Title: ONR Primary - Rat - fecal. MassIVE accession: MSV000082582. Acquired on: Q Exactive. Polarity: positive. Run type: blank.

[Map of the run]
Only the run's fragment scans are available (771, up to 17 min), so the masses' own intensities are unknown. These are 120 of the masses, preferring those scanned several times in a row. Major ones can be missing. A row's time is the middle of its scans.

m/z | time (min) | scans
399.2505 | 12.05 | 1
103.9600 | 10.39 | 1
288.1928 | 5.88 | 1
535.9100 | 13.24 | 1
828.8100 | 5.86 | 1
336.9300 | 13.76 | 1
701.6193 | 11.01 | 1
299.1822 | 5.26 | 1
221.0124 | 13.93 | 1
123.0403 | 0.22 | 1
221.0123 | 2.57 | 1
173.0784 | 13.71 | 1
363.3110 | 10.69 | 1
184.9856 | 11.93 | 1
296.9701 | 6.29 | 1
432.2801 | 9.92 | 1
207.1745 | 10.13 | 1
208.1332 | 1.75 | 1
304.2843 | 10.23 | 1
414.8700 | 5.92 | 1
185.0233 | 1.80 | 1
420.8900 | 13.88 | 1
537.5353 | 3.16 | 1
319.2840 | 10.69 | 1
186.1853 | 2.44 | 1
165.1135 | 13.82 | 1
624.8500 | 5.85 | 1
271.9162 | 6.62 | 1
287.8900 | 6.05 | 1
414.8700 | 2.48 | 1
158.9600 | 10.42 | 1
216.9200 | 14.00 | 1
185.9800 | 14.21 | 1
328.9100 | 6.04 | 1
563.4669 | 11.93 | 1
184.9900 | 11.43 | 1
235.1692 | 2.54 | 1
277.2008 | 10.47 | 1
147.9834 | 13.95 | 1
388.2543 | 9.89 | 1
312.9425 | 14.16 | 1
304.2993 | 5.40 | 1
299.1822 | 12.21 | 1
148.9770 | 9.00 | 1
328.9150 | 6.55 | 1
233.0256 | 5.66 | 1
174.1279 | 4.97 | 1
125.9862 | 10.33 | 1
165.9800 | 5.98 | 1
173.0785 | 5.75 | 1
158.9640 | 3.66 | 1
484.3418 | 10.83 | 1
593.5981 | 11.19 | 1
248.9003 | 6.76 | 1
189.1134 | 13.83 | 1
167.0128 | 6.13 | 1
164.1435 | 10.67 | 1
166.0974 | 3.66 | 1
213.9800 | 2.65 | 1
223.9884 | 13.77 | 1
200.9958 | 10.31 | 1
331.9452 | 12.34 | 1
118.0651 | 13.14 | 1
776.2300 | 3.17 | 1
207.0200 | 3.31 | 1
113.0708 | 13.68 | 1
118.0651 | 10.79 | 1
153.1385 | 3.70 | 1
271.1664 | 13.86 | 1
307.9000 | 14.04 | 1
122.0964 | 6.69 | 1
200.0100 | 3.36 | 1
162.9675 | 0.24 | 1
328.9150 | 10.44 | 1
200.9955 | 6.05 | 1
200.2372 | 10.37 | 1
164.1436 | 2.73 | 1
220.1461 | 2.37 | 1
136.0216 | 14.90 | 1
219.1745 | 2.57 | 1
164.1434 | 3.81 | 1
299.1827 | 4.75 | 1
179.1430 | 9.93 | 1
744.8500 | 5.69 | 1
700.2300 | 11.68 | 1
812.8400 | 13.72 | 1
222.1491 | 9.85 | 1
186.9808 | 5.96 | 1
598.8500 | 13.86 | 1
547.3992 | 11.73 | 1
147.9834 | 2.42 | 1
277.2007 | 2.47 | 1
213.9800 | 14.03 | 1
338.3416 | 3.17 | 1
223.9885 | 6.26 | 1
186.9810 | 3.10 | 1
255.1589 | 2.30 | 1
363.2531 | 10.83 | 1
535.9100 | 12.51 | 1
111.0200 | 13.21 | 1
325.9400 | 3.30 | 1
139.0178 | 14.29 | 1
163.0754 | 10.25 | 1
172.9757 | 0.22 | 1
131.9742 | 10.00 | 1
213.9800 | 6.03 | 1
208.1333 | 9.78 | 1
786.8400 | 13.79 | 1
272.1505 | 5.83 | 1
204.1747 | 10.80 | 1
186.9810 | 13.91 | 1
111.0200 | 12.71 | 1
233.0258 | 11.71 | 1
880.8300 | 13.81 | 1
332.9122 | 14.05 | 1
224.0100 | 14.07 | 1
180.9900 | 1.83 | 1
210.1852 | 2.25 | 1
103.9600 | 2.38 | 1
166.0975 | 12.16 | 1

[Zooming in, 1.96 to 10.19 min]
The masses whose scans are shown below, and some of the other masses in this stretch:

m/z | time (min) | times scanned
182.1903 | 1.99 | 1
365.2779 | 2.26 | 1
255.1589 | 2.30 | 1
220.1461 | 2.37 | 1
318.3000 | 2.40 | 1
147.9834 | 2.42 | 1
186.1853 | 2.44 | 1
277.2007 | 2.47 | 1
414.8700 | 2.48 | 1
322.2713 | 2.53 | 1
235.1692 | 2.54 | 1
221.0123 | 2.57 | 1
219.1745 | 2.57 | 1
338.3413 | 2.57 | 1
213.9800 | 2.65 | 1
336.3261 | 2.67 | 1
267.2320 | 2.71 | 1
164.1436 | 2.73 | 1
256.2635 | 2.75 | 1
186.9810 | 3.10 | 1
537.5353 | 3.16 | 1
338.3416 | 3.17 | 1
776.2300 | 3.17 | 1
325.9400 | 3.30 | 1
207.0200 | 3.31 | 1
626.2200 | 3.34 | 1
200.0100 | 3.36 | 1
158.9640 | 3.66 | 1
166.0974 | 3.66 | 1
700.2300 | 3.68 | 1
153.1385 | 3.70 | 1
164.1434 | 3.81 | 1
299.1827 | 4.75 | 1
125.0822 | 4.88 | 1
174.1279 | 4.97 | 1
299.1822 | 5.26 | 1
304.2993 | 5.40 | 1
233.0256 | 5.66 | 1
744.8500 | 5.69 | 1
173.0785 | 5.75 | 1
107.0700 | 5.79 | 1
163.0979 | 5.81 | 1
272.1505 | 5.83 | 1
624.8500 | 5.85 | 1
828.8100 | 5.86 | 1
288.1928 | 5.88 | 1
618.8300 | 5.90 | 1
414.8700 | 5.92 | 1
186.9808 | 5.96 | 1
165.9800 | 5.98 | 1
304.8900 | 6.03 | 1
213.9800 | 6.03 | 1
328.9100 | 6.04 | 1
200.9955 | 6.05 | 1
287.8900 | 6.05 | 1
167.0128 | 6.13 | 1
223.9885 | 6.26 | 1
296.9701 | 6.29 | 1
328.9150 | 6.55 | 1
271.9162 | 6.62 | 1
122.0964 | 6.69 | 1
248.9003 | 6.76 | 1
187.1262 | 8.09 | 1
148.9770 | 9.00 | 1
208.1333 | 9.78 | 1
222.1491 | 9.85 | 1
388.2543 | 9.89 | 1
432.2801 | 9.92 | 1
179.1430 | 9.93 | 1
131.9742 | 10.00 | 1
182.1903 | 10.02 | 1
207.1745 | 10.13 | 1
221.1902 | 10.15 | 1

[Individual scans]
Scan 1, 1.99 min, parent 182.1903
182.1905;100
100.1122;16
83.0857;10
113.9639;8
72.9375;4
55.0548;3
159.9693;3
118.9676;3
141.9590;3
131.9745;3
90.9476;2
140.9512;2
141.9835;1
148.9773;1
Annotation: Ion formula C12H24N+; adduct and structure open. (p = 1.00).
Peak assignments:
- m/z 55.0548 C4H7+ (C8H17N lost)
- m/z 83.0857 C6H11+ (C6H13N lost)
- m/z 100.1122 C6H14N+ (C6H10 lost)
- m/z 182.1905 C12H24N+ (precursor)

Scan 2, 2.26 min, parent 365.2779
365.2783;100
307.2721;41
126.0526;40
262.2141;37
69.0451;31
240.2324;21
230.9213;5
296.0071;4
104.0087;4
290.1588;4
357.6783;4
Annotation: [M+Na]+ of C19H38N2O3; probably Lauramidopropyl betaine, CCCCCCCCCCCC(=O)NCCC[N+](C)(C)CC(=O)[O-] or a near isomer. (p = 0.90).
Ranked candidates for C19H38N2O3 [M+Na]+:
- Lauramidopropyl betaine, CCCCCCCCCCCC(=O)NCCC[N+](C)(C)CC(=O)[O-]: 0.46
- other: 0.54
Peak assignments:
- m/z 69.0451 C3H5N2+
- m/z 126.0526 C4H9NNaO2+
- m/z 240.2324 C15H30NO+ (C4H8NNaO2 lost)
- m/z 262.2141 C15H29NNaO+ (C4H9NO2 lost)
- m/z 307.2721 C17H36N2NaO+ (C2H2O2 lost)
- m/z 365.2783 C19H38N2NaO3+ (precursor)

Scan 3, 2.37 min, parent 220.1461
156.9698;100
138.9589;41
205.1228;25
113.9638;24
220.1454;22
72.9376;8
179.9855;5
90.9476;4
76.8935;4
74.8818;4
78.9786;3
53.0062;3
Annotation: Ion formula probably C12H23KN+. Another ion of the same compound would help confirm this. Some main peaks are unassigned, so the spectrum may be mixed.

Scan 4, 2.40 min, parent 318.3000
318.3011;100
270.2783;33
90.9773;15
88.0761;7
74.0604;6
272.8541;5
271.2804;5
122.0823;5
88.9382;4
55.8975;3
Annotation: Ion C18H40NO3+, likely [M+H]+ of C18H39NO3; structure open. (p = 0.74).
Peak assignments:
- m/z 74.0604 C3H8NO+
- m/z 88.0761 C4H10NO+
- m/z 270.2783 C17H36NO+ (CH4O2 lost)
- m/z 318.3011 C18H40NO3+ (precursor)

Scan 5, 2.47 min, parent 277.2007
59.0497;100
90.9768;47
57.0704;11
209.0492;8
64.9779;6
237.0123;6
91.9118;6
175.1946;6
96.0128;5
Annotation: Ion formula probably C14H29O5+. Another ion of the same compound would help confirm this. (p = 0.76).
Peak assignments:
- m/z 57.0704 C4H9+
- m/z 59.0497 C3H7O+

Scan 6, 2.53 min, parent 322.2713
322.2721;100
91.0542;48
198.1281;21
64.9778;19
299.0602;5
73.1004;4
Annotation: Ion formula C18H37NNaO2+; adduct and structure open. Another ion of the same compound would help confirm this. (p = 0.94).
Peak assignments:
- m/z 73.1004 C5H13+
- m/z 91.0542 C7H7+
- m/z 322.2721 C18H37NNaO2+ (precursor)

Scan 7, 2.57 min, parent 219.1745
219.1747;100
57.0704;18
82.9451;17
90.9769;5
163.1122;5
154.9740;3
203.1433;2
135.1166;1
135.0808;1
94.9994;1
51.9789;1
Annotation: Ion C15H23O+, likely [M+H]+ of C15H22O; structure open. (p = 0.94).
Ranked candidates:
- 3,5-Di-tert-butylbenzaldehyde, CC(C)(C)c1cc(C=O)cc(C(C)(C)C)c1 as [M+H]+: 0.27
- 3,5-Di-tert-butyl-4-hydroxybenzyl alcohol, CC(C)(C)c1cc(CO)cc(C(C)(C)C)c1O as [M+H-H2O]+: 0.05
- other: 0.68
Peak assignments:
- m/z 57.0704 C4H9+ (C11H14O lost)
- m/z 135.0808 C9H11O+ (C6H12 lost)
- m/z 135.1166 C10H15+ (C5H8O lost)
- m/z 163.1122 C11H15O+ (C4H8 lost)
- m/z 203.1433 C14H19O+ (CH4 lost)
- m/z 219.1747 C15H23O+ (precursor)

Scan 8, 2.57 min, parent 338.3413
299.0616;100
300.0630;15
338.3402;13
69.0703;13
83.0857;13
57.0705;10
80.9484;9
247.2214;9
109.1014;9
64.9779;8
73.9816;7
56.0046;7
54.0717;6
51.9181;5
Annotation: Ion formula C22H44NO+; adduct and structure open. This scan alone may not settle the call. Some main peaks are unassigned, so the spectrum may be mixed.

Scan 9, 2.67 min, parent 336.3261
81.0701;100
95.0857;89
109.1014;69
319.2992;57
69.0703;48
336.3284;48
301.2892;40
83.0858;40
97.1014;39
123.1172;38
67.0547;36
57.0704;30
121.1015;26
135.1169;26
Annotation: A weak lead: FA 22:2 amide, C22H41NO, [M+H]+. (p = 0.89).
Peak assignments:
- m/z 57.0704 C4H9+
- m/z 67.0547 C5H7+
- m/z 69.0703 C5H9+
- m/z 81.0701 C6H9+
- m/z 83.0858 C6H11+
- m/z 95.0857 C7H11+
- m/z 97.1014 C7H13+
- m/z 109.1014 C8H13+
- m/z 121.1015 C9H13+
- m/z 123.1172 C9H15+
- m/z 135.1169 C10H15+
- m/z 301.2892 C22H37+ (H2O + NH3 lost)
- m/z 319.2992 C22H39O+ (NH3 lost)
- m/z 336.3284 C22H42NO+ (precursor)

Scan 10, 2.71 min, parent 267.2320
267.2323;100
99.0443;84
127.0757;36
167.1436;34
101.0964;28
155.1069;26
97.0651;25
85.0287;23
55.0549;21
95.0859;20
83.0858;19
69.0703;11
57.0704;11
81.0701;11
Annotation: Ion formula C17H31O2+; adduct and structure open. (p = 0.99).
Peak assignments:
- m/z 55.0549 C4H7+
- m/z 57.0704 C4H9+
- m/z 69.0703 C5H9+ (C12H22O2 lost)
- m/z 81.0701 C6H9+ (C11H22O2 lost)
- m/z 83.0858 C6H11+ (C11H20O2 lost)
- m/z 85.0287 C4H5O2+ (C13H26 lost)
- m/z 95.0859 C7H11+ (C10H20O2 lost)
- m/z 97.0651 C6H9O+ (C11H22O lost)
- m/z 99.0443 C5H7O2+ (C12H24 lost)
- m/z 101.0964 C6H13O+ (C11H18O lost)
- m/z 127.0757 C7H11O2+ (C10H20 lost)
- m/z 155.1069 C9H15O2+ (C8H16 lost)
- m/z 167.1436 C11H19O+ (C6H12O lost)
- m/z 267.2323 C17H31O2+ (precursor)

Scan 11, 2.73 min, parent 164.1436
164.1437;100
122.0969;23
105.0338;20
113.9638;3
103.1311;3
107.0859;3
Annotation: Ion C11H18N+, likely [M+H]+ of C11H17N; structure open.

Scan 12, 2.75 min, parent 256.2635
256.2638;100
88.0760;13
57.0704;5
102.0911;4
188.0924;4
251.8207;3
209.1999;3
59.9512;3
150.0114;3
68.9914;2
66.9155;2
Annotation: Ion C16H34NO+, likely [M+H]+ of C16H33NO; structure open. (p = 0.87).
Ranked candidates for C16H33NO [M+H]+:
- 4-Dodecylmorpholine, CCCCCCCCCCCCN1CCOCC1: 0.15
- Palmitamide, CCCCCCCCCCCCCCCC(N)=O: 0.09
- other: 0.76
Peak assignments:
- m/z 57.0704 C4H9+ (C12H25NO lost)
- m/z 88.0760 C4H10NO+ (C12H24 lost)
- m/z 102.0911 C5H12NO+ (C11H22 lost)
- m/z 256.2638 C16H34NO+ (precursor)

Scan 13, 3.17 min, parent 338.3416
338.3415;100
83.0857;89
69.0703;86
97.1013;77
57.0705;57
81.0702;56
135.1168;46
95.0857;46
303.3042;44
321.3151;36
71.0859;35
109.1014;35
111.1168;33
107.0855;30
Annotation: Lipid FA 22:1 amide (C22H43NO, [M+H]+), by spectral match. Compound class: fatty acid amide.
Peak assignments:
- m/z 57.0705 C4H9+
- m/z 69.0703 C5H9+
- m/z 71.0859 C5H11+
- m/z 81.0702 C6H9+
- m/z 83.0857 C6H11+
- m/z 95.0857 C7H11+
- m/z 97.1013 C7H13+
- m/z 107.0855 C8H11+
- m/z 109.1014 C8H13+
- m/z 111.1168 C8H15+
- m/z 135.1168 C10H15+
- m/z 303.3042 C22H39+ (H2O + NH3 lost)
- m/z 321.3151 C22H41O+ (NH3 lost)
- m/z 338.3415 C22H44NO+ (precursor)

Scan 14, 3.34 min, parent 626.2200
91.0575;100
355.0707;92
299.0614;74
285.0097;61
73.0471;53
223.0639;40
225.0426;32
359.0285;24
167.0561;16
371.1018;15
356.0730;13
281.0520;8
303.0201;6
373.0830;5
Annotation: Likely siloxane background ion. (p = 0.95)

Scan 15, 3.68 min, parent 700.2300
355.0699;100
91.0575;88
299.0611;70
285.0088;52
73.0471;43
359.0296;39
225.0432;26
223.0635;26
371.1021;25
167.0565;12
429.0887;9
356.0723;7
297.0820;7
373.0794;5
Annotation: Likely siloxane background ion. (p = 0.95)

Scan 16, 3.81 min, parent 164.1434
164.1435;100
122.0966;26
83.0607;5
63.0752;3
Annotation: Ion C11H18N+, likely [M+H]+ of C11H17N; structure open. (p = 0.92).
Peak assignments:
- m/z 122.0966 C8H12N+ (C3H6 lost)
- m/z 164.1435 C11H18N+ (precursor)

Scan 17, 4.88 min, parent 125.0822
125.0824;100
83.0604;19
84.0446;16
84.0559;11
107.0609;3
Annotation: Ion formula C5H9N4+; adduct and structure open. (p = 1.00).
Peak assignments:
- m/z 83.0604 C4H7N2+ (CH2N2 lost)
- m/z 84.0559 C3H6N3+ (C2H3N lost)
- m/z 125.0824 C5H9N4+ (precursor)

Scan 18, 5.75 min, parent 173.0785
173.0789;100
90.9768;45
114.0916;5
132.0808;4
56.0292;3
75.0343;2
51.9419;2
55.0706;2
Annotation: No annotation.

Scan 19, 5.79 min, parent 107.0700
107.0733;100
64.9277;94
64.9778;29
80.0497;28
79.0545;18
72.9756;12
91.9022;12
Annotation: No annotation.

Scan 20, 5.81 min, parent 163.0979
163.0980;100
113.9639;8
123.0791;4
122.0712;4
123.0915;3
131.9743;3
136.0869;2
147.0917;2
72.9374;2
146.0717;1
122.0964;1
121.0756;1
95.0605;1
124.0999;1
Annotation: Ion formula probably C8H11N4+.

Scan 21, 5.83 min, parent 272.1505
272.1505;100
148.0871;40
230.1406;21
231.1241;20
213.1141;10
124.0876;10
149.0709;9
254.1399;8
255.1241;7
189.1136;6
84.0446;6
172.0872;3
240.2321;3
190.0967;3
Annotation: Ion formula probably C14H18N5O+. Another ion of the same compound would help confirm this. (p = 0.70).
Peak assignments:
- m/z 84.0446 C4H6NO+ (C10H12N4 lost)
- m/z 124.0876 C6H10N3+ (C8H8N2O lost)
- m/z 148.0871 C8H10N3+ (C6H8N2O lost)
- m/z 149.0709 C8H9N2O+ (C6H9N3 lost)
- m/z 172.0872 C10H10N3+ (C4H8N2O lost)
- m/z 189.1136 C10H13N4+ (C4H5NO lost)
- m/z 190.0967 C10H12N3O+ (C4H6N2 lost)
- m/z 213.1141 C12H13N4+ (C2H5NO lost)
- m/z 230.1406 C12H16N5+ (C2H2O lost)
- m/z 231.1241 C12H15N4O+ (C2H3N lost)
- m/z 254.1399 C14H16N5+ (H2O lost)
- m/z 255.1241 C14H15N4O+ (NH3 lost)
- m/z 272.1505 C14H18N5O+ (precursor)

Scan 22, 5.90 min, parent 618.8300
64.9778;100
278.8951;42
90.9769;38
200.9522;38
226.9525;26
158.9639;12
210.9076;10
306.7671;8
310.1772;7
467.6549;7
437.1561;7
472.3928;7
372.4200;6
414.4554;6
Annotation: Likely inorganic or metal-containing ion. (p = 0.80)

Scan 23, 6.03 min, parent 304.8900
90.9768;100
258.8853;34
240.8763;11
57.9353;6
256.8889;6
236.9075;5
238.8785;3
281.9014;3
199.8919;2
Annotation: Likely inorganic or metal-containing ion. (p = 0.80)

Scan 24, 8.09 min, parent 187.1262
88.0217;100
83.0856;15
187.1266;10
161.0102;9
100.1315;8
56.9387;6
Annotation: Ion C9H19N2S+, likely [M+H]+ of C9H18N2S; structure open. (p = 0.89).
Ranked candidates for C9H18N2S [M+H]+:
- N-ethyl-4-propan-2-yl-1,3-thiazinan-2-imine, CCN=C1NC(C(C)C)CCS1: 0.06
- 3-butyl-2,3,6,7-tetrahydro-1,4-thiazepin-5-amine, CCCCC1CSCCC(N)=N1: 0.06
- CSCC(N)=NC1CCCCC1 (in silico): 0.05
- other: 0.83
Peak assignments:
- m/z 83.0856 C6H11+ (C3H8N2S lost)
- m/z 88.0217 C3H6NS+ (C6H13N lost)
- m/z 187.1266 C9H19N2S+ (precursor)

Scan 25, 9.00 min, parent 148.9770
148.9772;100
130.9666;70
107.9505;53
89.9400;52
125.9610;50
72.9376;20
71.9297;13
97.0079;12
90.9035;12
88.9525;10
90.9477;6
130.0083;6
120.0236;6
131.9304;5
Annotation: Likely inorganic or metal-containing ion. (p = 0.80)

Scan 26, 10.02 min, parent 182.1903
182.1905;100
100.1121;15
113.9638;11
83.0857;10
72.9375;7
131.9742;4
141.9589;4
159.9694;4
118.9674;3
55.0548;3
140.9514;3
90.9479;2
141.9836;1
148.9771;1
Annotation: Ion formula C12H24N+; adduct and structure open.

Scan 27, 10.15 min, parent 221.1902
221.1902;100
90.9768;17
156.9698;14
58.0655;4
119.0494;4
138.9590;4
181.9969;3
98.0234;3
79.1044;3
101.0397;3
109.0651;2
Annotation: Likely inorganic or metal-containing ion. This scan alone may not settle the call. (p = 0.78)

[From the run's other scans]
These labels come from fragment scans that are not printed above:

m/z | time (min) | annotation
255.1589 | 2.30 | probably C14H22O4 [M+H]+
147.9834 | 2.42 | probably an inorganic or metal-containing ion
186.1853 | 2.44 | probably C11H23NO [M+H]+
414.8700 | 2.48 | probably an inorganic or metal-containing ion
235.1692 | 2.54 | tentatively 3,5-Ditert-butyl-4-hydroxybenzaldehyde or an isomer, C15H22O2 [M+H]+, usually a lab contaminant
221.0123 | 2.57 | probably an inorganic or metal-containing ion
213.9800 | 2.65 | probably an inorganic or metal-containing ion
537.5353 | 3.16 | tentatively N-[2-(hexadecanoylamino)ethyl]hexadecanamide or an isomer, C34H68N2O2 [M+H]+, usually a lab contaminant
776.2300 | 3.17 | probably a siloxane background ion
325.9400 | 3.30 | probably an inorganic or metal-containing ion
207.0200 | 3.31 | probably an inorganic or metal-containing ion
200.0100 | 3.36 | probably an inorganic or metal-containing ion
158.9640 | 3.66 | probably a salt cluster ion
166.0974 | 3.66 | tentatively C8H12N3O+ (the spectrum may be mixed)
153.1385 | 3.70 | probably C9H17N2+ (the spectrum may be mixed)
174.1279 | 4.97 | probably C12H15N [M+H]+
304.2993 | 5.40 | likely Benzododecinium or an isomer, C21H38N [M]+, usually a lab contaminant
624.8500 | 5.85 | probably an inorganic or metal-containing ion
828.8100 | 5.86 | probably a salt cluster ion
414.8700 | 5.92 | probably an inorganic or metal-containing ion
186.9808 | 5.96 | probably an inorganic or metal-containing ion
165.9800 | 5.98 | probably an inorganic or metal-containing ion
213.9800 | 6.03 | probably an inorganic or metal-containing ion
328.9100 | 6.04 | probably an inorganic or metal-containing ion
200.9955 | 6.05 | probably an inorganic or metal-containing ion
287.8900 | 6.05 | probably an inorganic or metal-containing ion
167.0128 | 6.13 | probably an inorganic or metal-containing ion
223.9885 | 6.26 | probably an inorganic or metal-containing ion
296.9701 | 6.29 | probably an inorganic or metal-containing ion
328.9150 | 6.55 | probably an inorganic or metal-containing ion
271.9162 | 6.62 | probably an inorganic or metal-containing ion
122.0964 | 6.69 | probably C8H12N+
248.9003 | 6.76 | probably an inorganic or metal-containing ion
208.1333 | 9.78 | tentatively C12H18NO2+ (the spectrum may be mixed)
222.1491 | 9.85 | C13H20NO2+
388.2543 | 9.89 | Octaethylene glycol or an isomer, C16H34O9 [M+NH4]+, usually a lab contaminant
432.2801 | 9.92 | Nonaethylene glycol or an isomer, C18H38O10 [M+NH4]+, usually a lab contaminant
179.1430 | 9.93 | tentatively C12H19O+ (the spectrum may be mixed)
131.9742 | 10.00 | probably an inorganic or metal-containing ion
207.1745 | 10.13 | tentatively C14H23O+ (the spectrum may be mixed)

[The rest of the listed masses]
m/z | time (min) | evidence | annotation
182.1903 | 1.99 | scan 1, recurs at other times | C12H24N+ (perhaps background, or a peak's tail)
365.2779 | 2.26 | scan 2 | likely Lauramidopropyl betaine or an isomer, C19H38N2O3 [M+Na]+, usually a lab contaminant
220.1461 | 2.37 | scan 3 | tentatively C12H23KN+ (the spectrum may be mixed)
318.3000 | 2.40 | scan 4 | probably C18H39NO3 [M+H]+
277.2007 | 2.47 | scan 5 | tentatively C14H29O5+
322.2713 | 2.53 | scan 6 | probably C18H37NNaO2+
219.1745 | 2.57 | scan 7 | probably C15H22O [M+H]+
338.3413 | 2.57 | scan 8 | probably C22H44NO+ (the spectrum may be mixed)
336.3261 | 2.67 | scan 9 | tentatively FA 22:2 amide, C22H41NO [M+H]+, usually a lab contaminant
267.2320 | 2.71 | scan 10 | C17H31O2+
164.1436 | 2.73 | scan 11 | probably C11H17N [M+H]+
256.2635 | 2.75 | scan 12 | probably C16H33NO [M+H]+
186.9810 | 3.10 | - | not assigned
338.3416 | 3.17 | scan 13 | putatively FA 22:1 amide, C22H43NO [M+H]+, usually a lab contaminant
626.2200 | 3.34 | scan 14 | probably a siloxane background ion
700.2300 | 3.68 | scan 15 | probably a siloxane background ion
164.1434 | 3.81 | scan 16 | probably C11H17N [M+H]+
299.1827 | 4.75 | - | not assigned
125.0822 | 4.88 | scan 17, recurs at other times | C5H9N4+ (perhaps background, or a peak's tail)
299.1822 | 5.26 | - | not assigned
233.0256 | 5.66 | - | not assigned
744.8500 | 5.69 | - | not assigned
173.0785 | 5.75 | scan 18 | not assigned
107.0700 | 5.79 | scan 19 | not assigned
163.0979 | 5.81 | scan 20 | tentatively C8H11N4+
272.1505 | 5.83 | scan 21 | tentatively C14H18N5O+
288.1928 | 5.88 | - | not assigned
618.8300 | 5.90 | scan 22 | probably an inorganic or metal-containing ion
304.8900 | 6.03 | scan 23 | probably an inorganic or metal-containing ion
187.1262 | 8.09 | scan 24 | probably C9H18N2S [M+H]+
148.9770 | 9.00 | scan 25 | probably an inorganic or metal-containing ion
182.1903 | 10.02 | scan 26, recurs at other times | probably C12H24N+ (perhaps background, or a peak's tail)
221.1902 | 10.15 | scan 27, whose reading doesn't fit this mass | not assigned